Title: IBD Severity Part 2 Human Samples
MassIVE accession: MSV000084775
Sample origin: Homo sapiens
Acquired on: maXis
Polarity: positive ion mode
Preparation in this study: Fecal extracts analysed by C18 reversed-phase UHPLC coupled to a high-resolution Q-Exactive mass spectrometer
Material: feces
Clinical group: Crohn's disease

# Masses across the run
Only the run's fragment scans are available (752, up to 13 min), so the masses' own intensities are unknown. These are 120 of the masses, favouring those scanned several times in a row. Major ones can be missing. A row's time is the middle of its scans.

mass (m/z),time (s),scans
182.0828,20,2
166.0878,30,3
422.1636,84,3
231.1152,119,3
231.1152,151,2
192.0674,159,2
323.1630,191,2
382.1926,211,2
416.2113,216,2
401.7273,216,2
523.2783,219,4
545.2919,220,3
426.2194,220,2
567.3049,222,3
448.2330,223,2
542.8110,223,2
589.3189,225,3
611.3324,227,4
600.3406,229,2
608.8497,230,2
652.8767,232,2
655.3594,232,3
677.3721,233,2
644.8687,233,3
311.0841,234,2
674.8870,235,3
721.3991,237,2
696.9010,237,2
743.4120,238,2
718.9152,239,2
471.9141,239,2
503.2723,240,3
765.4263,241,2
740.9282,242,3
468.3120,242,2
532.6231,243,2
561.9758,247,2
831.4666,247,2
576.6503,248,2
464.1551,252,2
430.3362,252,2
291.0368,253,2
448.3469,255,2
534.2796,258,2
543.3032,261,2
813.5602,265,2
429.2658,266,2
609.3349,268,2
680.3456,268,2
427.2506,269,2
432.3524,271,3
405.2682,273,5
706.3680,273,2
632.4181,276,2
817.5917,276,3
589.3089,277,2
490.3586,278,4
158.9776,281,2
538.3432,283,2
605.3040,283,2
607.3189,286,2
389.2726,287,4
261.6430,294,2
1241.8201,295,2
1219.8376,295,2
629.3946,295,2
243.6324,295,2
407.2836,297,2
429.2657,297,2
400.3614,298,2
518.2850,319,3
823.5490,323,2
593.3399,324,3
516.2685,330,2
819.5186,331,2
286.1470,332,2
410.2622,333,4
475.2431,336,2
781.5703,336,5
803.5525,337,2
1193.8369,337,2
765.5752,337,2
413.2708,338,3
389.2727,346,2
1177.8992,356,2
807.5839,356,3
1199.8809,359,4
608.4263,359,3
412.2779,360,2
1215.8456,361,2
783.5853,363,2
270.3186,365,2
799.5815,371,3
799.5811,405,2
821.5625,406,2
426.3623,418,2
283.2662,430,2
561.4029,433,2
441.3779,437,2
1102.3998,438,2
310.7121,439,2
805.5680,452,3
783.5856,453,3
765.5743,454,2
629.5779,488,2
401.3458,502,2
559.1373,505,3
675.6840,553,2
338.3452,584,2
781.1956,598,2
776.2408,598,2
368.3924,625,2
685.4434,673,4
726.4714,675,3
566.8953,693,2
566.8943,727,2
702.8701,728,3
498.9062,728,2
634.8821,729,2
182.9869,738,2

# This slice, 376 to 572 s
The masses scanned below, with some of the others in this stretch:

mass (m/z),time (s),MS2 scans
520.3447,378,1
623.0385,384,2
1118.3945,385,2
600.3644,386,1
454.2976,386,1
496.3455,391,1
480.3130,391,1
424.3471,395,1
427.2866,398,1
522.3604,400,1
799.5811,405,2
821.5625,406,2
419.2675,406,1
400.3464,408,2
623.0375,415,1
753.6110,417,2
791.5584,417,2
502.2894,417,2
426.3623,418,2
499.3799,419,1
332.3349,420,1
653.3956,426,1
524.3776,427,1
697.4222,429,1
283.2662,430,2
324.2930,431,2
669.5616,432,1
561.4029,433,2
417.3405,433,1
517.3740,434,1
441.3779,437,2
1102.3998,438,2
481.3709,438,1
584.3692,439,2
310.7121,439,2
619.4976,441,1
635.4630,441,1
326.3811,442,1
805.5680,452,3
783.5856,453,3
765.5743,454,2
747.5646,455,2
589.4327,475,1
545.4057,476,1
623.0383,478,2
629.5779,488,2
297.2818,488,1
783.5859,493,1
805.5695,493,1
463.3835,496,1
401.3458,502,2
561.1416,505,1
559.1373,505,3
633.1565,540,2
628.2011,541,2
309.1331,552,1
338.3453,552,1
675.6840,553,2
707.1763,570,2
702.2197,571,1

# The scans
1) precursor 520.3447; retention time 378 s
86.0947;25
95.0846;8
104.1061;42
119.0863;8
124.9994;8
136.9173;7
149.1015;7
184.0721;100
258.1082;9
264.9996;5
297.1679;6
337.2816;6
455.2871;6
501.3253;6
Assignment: Probably LPC 18:2, C26H50NO7P, as [M+H]+. Confidence 0.73.
Assigned peaks:
  86.0947 C5H12N+
  95.0846 C7H11+
  104.1061 C5H14NO+
  119.0863 C9H11+
  124.9994 C2H6O4P+
  184.0721 C5H15NO4P+
  337.2816 C18H42O3P+ (C8H9NO4 lost)
  455.2871 C25H44O5P+

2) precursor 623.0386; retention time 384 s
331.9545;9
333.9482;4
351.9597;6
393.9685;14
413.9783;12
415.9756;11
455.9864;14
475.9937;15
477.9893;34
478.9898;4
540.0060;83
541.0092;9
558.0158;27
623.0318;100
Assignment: Reads as inorganic or metal-containing ion. A better scan would help confirm this. Confidence 0.78.

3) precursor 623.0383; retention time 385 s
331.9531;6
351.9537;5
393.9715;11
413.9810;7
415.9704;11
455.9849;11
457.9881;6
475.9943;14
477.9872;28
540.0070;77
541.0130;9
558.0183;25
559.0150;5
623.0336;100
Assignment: Reads as inorganic or metal-containing ion. A better scan would help confirm this. Confidence 0.78.

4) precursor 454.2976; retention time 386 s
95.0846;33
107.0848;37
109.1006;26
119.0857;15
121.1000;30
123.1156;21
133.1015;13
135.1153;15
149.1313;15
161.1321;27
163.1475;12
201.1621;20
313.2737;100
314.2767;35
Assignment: A weak lead: LPE 16:0, C21H44NO7P, [M+H]+. A better scan would help confirm this. Confidence 0.64.
Assigned peaks:
  95.0846 C7H11+
  107.0848 C8H11+
  109.1006 C8H13+
  119.0857 C9H11+
  121.1000 C9H13+
  123.1156 C9H15+
  133.1015 C10H13+
  135.1153 C10H15+
  149.1313 C11H17+
  161.1321 C12H17+
  163.1475 C12H19+
  201.1621 C15H21+
  313.2737 C19H37O3+ (C2H8NO4P lost)

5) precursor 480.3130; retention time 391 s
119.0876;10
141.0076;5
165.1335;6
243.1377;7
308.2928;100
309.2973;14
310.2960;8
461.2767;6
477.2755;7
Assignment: Likely formula C23H46NO7P ([M+H]+, ion C23H47NO7P+). Confidence 0.89. Likely class: Glycerophospholipids.
Assigned peaks:
  243.1377 C16H19O2+
  308.2928 C20H38NO+ (C3H9O6P lost)
Structure candidates for C23H46NO7P [M+H]+, most likely first:
  GP-NAE 18:1, CCCCCCCCC=CCCCCCCCC(=O)NCCOP(=O)(O)OCC(O)CO (0.49)
  CCCCCCCCC=CCCCCCCCC(=O)C(CN)OP(=O)(O)OCC(O)CO (0.03)
  none of these (0.48)

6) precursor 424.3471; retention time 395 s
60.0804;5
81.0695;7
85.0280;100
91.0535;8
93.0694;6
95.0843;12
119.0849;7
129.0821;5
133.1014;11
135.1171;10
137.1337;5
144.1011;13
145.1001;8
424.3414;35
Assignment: Ion formula probably C25H46NO4+. Confidence 0.86. Likely class: Fatty Acyls. A better scan would help confirm this.
Assigned peaks:
  60.0804 C3H10N+
  81.0695 C6H9+
  85.0280 C4H5O2+
  91.0535 C7H7+
  93.0694 C7H9+
  95.0843 C7H11+
  119.0849 C9H11+
  133.1014 C10H13+
  135.1171 C10H15+
  137.1337 C10H17+
  144.1011 C7H14NO2+
  145.1001 C11H13+
  424.3414 C25H46NO4+ (precursor)

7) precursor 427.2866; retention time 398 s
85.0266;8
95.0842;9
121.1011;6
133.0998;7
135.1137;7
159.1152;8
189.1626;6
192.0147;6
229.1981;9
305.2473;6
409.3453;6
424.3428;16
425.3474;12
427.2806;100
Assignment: Ion formula probably C25H40NaO4+. Confidence 0.87. Likely class: Steroids and steroid derivatives. Another ion of the same compound would help confirm this.
Assigned peaks:
  121.1011 C9H13+
  189.1626 C14H21+
  305.2473 C20H33O2+ (C5H7NaO2 lost)
  427.2806 C25H40NaO4+ (precursor)

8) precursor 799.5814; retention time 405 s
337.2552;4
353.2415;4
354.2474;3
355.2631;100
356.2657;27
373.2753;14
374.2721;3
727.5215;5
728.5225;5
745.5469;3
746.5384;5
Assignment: Tentatively CC(CCC(=O)OC1CCC2(C)C(C1)CC(O)C1C2CC(O)C2(C)C(C(C)CCC(=O)O)CCC12)C1CCC2C3C(O)CC4CC(O)CCC4(C)C3CC(O)C12C or a related isomer (C48H78O9, [M+H]+). Confidence 0.51.
Assigned peaks:
  355.2631 C24H35O2+
  373.2753 C24H37O3+
  727.5215 C48H71O5+
Structure candidates for C48H78O9 [M+H]+, most likely first:
  CC(CCC(=O)OC1CCC2(C)C(C1)CC(O)C1C2CC(O)C2(C)C(C(C)CCC(=O)O)CCC12)C1CCC2C3C(O)CC4CC(O)CCC4(C)C3CC(O)C12C (0.38)
  CC(CCC(=O)OC(=O)CCC(C)C1CCC2C3C(O)CC4CC(O)CCC4(C)C3CC(O)C12C)C1CCC2C3C(O)CC4CC(O)CCC4(C)C3CC(O)C12C (0.32)
  none of these (0.30)

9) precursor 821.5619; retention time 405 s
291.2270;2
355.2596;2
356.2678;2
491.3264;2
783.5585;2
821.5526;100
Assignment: Elutes with scan 8, and the two masses fit one molecule, C48H78O9, as [M+H]+ there and [M+Na]+ here. So this ion is probably C48H78NaO9+.
Assigned peaks:
  491.3264 C27H48NaO6+
  821.5526 C48H78NaO9+ (precursor)

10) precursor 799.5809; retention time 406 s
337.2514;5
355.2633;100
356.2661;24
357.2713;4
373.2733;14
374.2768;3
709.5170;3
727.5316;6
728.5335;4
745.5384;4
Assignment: Tentatively CC(CCC(=O)OC1CCC2(C)C(C1)CC(O)C1C2CC(O)C2(C)C(C(C)CCC(=O)O)CCC12)C1CCC2C3C(O)CC4CC(O)CCC4(C)C3CC(O)C12C or a related isomer (C48H78O9, [M+H]+). Confidence 0.51.
Assigned peaks:
  337.2514 C24H33O+
  355.2633 C24H35O2+
  373.2733 C24H37O3+
  727.5316 C48H71O5+
  745.5384 C48H73O6+ (3 H2O lost)
Structure candidates for C48H78O9 [M+H]+, most likely first:
  CC(CCC(=O)OC1CCC2(C)C(C1)CC(O)C1C2CC(O)C2(C)C(C(C)CCC(=O)O)CCC12)C1CCC2C3C(O)CC4CC(O)CCC4(C)C3CC(O)C12C (0.38)
  CC(CCC(=O)OC(=O)CCC(C)C1CCC2C3C(O)CC4CC(O)CCC4(C)C3CC(O)C12C)C1CCC2C3C(O)CC4CC(O)CCC4(C)C3CC(O)C12C (0.32)
  none of these (0.30)

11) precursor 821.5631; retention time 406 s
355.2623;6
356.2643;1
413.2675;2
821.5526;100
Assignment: Elutes with scan 8, and the two masses fit one molecule, C48H78O9, as [M+H]+ there and [M+Na]+ here. That would make the ion C48H78NaO9+.

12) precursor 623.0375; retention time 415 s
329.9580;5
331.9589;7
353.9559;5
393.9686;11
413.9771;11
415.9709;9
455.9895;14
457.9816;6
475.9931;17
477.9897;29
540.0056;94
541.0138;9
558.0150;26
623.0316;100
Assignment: Reads as inorganic or metal-containing ion. A better scan would help confirm this. Confidence 0.77.

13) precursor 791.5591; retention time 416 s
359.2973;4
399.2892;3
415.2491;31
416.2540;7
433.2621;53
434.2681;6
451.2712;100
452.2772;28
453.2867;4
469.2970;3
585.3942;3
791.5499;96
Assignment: Ion formula probably C48H80KO6+. Another ion of the same compound would help confirm this.

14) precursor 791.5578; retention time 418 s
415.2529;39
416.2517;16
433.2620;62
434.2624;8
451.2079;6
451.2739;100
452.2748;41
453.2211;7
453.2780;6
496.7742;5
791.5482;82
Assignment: Ion formula probably C48H80KO6+. Another ion of the same compound would help confirm this. Much of the strong signal is not assigned to this ion.

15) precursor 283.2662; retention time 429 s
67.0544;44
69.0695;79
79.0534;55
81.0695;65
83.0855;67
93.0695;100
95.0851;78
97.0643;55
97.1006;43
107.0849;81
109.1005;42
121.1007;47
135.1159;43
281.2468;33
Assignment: A weak lead: FA 18:1, C18H34O2, [M+H]+. A better scan would help confirm this. Confidence 0.65.
Assigned peaks:
  67.0544 C5H7+
  69.0695 C5H9+
  79.0534 C6H7+
  81.0695 C6H9+
  83.0855 C6H11+
  93.0695 C7H9+
  95.0851 C7H11+ (C11H24O2 lost)
  97.0643 C6H9O+ (C12H26O lost)
  97.1006 C7H13+ (C11H22O2 lost)
  107.0849 C8H11+
  109.1005 C8H13+ (C10H22O2 lost)
  121.1007 C9H13+
  135.1159 C10H15+

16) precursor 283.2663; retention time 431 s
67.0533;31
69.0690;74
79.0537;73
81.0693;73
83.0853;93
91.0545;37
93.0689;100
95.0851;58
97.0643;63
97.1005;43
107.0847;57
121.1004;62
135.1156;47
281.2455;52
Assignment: Likely formula C18H34O2 ([M+H]+, ion C18H35O2+). A better scan would help confirm this. Confidence 0.78.
Assigned peaks:
  67.0533 C5H7+
  69.0690 C5H9+
  79.0537 C6H7+
  81.0693 C6H9+
  83.0853 C6H11+
  91.0545 C7H7+
  93.0689 C7H9+
  95.0851 C7H11+ (C11H24O2 lost)
  97.0643 C6H9O+ (C12H26O lost)
  97.1005 C7H13+ (C11H22O2 lost)
  107.0847 C8H11+
  121.1004 C9H13+
  135.1156 C10H15+

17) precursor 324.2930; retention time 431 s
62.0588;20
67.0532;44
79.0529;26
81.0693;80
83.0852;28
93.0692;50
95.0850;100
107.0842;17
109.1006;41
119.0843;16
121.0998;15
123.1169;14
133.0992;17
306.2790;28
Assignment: Ion formula probably C20H38NO2+. Confidence 0.80.
Assigned peaks:
  67.0532 C5H7+
  79.0529 C6H7+
  81.0693 C6H9+
  83.0852 C6H11+
  93.0692 C7H9+
  95.0850 C7H11+
  107.0842 C8H11+
  109.1006 C8H13+
  119.0843 C9H11+
  121.0998 C9H13+
  123.1169 C9H15+
  133.0992 C10H13+
  306.2790 C20H36NO+ (H2O lost)

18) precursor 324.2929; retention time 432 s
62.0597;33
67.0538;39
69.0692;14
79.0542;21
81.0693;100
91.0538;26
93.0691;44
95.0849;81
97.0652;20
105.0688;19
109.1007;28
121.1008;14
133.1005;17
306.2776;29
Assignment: Ion formula probably C20H38NO2+. A better scan would help confirm this. Confidence 0.79.
Assigned peaks:
  67.0538 C5H7+
  69.0692 C5H9+
  79.0542 C6H7+
  81.0693 C6H9+
  91.0538 C7H7+
  93.0691 C7H9+
  95.0849 C7H11+
  97.0652 C6H9O+
  105.0688 C8H9+
  109.1007 C8H13+
  121.1008 C9H13+
  133.1005 C10H13+
  306.2776 C20H36NO+ (H2O lost)

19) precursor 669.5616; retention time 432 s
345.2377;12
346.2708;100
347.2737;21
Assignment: Ion formula probably C40H74N2NaO4+. A better scan would help confirm this. Confidence 0.80.

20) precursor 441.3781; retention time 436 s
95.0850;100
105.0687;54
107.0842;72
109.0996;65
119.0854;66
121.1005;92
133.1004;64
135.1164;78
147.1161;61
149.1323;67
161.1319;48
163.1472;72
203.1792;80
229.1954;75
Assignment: The ion is C30H49O2+. Confidence 0.92. Likely class: Prenol lipids. A better scan would help confirm this.
Assigned peaks:
  95.0850 C7H11+
  105.0687 C8H9+
  107.0842 C8H11+
  109.0996 C8H13+
  119.0854 C9H11+
  121.1005 C9H13+
  133.1004 C10H13+
  135.1164 C10H15+
  147.1161 C11H15+
  149.1323 C11H17+
  161.1319 C12H17+
  163.1472 C12H19+
  203.1792 C15H23+
  229.1954 C17H25+

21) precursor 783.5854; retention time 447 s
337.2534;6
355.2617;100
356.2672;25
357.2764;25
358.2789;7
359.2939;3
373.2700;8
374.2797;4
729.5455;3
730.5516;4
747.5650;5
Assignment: Tentatively CC(CCC(=O)O)C1CCC2C3C(O)CC4CC(OC(=O)CCC(C)C5CCC6C7C(O)CC8CC(O)CCC8(C)C7CC(O)C56C)CCC4(C)C3CCC12C or a related isomer (C48H78O8, [M+H]+). Confidence 0.51.
Assigned peaks:
  355.2617 C24H35O2+
  357.2764 C24H37O2+
  373.2700 C24H37O3+
Structure candidates for C48H78O8 [M+H]+, most likely first:
  CC(CCC(=O)O)C1CCC2C3C(O)CC4CC(OC(=O)CCC(C)C5CCC6C7C(O)CC8CC(O)CCC8(C)C7CC(O)C56C)CCC4(C)C3CCC12C (0.25)
  CC(CCC(=O)OC1CCC2(C)C(C1)CC(O)C1C2CC(O)C2(C)C(C(C)CCC(=O)O)CCC12)C1CCC2C3CCC4CC(O)CCC4(C)C3CC(O)C12C (0.12)
  CC(CCC(=O)OC1CCC2(C)C(C1)CC(O)C1C2CC(O)C2(C)C(C(C)CCC(=O)O)CCC12)C1CCC2C3C(O)CC4CC(O)CCC4(C)C3CCC12C (0.07)
  none of these (0.56)

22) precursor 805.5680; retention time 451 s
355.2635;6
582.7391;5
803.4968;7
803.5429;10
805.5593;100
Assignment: Appears at about the same time as scan 21, and together they fit one molecule, C48H78O8, as [M+H]+ there and [M+Na]+ here. So this ion is probably C48H78NaO8+.

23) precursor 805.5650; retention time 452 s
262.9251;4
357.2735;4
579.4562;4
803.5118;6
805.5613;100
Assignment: Comes out with scan 21, and the two masses fit one molecule, C48H78O8, as [M+H]+ there and [M+Na]+ here. So this ion is probably C48H78NaO8+.

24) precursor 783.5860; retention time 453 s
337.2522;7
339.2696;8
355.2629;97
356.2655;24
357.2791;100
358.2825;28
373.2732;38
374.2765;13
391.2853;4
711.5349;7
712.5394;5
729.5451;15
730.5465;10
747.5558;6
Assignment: Tentatively CC(CCC(=O)O)C1CCC2C3C(O)CC4CC(OC(=O)CCC(C)C5CCC6C7C(O)CC8CC(O)CCC8(C)C7CC(O)C56C)CCC4(C)C3CCC12C or a related isomer (C48H78O8, [M+H]+). Confidence 0.51.
Assigned peaks:
  337.2522 C24H33O+
  339.2696 C24H35O+
  355.2629 C24H35O2+
  357.2791 C24H37O2+
  373.2732 C24H37O3+
  391.2853 C24H39O4+
  711.5349 C48H71O4+
  729.5451 C48H73O5+ (3 H2O lost)
  747.5558 C48H75O6+ (2 H2O lost)
Structure candidates for C48H78O8 [M+H]+, most likely first:
  CC(CCC(=O)O)C1CCC2C3C(O)CC4CC(OC(=O)CCC(C)C5CCC6C7C(O)CC8CC(O)CCC8(C)C7CC(O)C56C)CCC4(C)C3CCC12C (0.24)
  CC(CCC(=O)OC1CCC2(C)C(C1)CC(O)C1C2CC(O)C2(C)C(C(C)CCC(=O)O)CCC12)C1CCC2C3CCC4CC(O)CCC4(C)C3CC(O)C12C (0.12)
  CC(CCC(=O)OC1CCC2(C)C(C1)CC(O)C1C2CC(O)C2(C)C(C(C)CCC(=O)O)CCC12)C1CCC2C3C(O)CC4CC(O)CCC4(C)C3CCC12C (0.07)
  none of these (0.57)

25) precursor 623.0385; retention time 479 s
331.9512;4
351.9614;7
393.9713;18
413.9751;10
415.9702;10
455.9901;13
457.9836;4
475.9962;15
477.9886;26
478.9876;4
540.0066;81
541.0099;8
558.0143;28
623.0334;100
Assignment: Reads as inorganic or metal-containing ion. A better scan would help confirm this. Confidence 0.77.

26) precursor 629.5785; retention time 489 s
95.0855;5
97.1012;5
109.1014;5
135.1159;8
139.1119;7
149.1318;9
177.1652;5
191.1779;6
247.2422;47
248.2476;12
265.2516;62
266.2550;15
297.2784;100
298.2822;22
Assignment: The ion is C38H77O6+. A better scan would help confirm this. Confidence 0.92.
Assigned peaks:
  95.0855 C7H11+
  97.1012 C7H13+
  109.1014 C8H13+
  135.1159 C10H15+
  139.1119 C9H15O+
  149.1318 C11H17+
  191.1779 C14H23+
  247.2422 C18H31+
  265.2516 C18H33O+
  297.2784 C19H37O2+

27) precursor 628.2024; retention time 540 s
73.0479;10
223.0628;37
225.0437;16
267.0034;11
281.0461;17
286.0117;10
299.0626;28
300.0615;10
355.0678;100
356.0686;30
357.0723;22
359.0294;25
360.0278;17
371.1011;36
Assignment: Reads as siloxane background ion. A better scan would help confirm this. Confidence 0.92.

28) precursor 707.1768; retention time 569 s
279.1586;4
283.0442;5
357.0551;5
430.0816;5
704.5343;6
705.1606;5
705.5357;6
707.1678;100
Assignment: Ion formula probably C30H36NaO18+. Another ion of the same compound would help confirm this. Confidence 0.66.
Assigned peaks:
  279.1586 C16H23O4+

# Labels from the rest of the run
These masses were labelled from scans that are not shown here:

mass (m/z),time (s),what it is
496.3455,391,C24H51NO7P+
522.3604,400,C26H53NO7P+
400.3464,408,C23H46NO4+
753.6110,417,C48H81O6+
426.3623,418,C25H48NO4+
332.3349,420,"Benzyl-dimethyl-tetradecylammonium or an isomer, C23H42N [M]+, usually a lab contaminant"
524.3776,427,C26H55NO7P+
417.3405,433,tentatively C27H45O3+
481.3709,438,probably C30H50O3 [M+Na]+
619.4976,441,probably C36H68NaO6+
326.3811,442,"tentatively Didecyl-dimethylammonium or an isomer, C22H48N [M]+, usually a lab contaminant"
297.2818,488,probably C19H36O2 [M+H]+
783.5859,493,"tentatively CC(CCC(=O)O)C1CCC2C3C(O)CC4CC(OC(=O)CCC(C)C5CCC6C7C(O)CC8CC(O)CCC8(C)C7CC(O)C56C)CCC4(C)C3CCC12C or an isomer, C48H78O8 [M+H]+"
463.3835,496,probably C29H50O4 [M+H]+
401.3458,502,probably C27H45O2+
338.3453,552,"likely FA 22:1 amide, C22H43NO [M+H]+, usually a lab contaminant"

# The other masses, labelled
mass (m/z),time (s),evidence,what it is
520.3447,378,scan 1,"likely LPC 18:2, C26H50NO7P [M+H]+"
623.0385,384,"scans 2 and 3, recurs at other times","probably an inorganic or metal-containing ion (perhaps background, or a peak's tail)"
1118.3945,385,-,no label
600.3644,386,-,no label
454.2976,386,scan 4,"tentatively LPE 16:0, C21H44NO7P [M+H]+"
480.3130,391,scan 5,probably C23H46NO7P [M+H]+
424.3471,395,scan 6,tentatively C25H46NO4+
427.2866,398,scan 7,tentatively C25H40NaO4+
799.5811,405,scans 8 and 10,"tentatively CC(CCC(=O)OC1CCC2(C)C(C1)CC(O)C1C2CC(O)C2(C)C(C(C)CCC(=O)O)CCC12)C1CCC2C3C(O)CC4CC(O)CCC4(C)C3CC(O)C12C or an isomer, C48H78O9 [M+H]+"
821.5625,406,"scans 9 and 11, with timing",probably [M+Na]+ of the molecule that gives 799.5811 (C48H78O9)
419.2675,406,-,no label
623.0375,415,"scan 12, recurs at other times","probably an inorganic or metal-containing ion (perhaps background, or a peak's tail)"
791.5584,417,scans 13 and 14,tentatively C48H80KO6+
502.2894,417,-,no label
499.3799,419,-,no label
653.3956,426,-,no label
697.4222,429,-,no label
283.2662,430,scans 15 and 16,"tentatively FA 18:1, C18H34O2 [M+H]+"
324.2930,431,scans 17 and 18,tentatively C20H38NO2+
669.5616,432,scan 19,tentatively C40H74N2NaO4+
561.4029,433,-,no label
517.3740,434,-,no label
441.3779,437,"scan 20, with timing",probably [M+H-H2O]+ of the molecule that gives 481.3709 (C30H50O3)
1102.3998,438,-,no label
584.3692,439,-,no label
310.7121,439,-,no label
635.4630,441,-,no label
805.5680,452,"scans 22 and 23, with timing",probably [M+Na]+ of the molecule that gives 783.5856 (C48H78O8)
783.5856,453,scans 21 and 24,"tentatively CC(CCC(=O)O)C1CCC2C3C(O)CC4CC(OC(=O)CCC(C)C5CCC6C7C(O)CC8CC(O)CCC8(C)C7CC(O)C56C)CCC4(C)C3CCC12C or an isomer, C48H78O8 [M+H]+"
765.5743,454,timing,probably [M+H-H2O]+ of the molecule that gives 783.5856 (C48H78O8)
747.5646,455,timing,probably [M+H-2H2O]+ of the molecule that gives 783.5856 (C48H78O8)
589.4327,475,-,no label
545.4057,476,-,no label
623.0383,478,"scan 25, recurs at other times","probably an inorganic or metal-containing ion (perhaps background, or a peak's tail)"
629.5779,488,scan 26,probably C38H77O6+
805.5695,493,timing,probably [M+Na]+ of the molecule that gives 783.5859 (C48H78O8)
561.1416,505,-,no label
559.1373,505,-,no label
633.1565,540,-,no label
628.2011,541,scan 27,probably a siloxane background ion
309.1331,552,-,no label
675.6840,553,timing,"probably [2M+H]+ of the molecule that gives 338.3453 (likely FA 22:1 amide), usually a lab contaminant"
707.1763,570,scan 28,tentatively C30H36NaO18+
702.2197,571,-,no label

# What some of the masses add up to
- At 405 s, 2 masses probably come from one molecule, tentatively CC(CCC(=O)OC1CCC2(C)C(C1)CC(O)C1C2CC(O)C2(C)C(C(C)CCC(=O)O)CCC12)C1CCC2C3C(O)CC4CC(O)CCC4(C)C3CC(O)C12C or an isomer (C48H78O9): 799.5811 [M+H]+ and 821.5625 [M+Na]+.
- At 438 s, 2 masses probably come from one molecule, C30H50O3: 481.3709 [M+Na]+ and 441.3779 [M+H-H2O]+.
- At 453 s, 4 masses probably come from one molecule, tentatively CC(CCC(=O)O)C1CCC2C3C(O)CC4CC(OC(=O)CCC(C)C5CCC6C7C(O)CC8CC(O)CCC8(C)C7CC(O)C56C)CCC4(C)C3CCC12C or an isomer (C48H78O8): 783.5856 [M+H]+, 805.5680 [M+Na]+, 765.5743 [M+H-H2O]+ and 747.5646 [M+H-2H2O]+.
- At 493 s, 2 masses probably come from one molecule, tentatively CC(CCC(=O)O)C1CCC2C3C(O)CC4CC(OC(=O)CCC(C)C5CCC6C7C(O)CC8CC(O)CCC8(C)C7CC(O)C56C)CCC4(C)C3CCC12C or an isomer (C48H78O8): 783.5859 [M+H]+ and 805.5695 [M+Na]+.
- At 552 s, 2 masses probably come from one molecule, likely FA 22:1 amide (C22H43NO), usually a lab contaminant: 338.3453 [M+H]+ and 675.6840 [2M+H]+.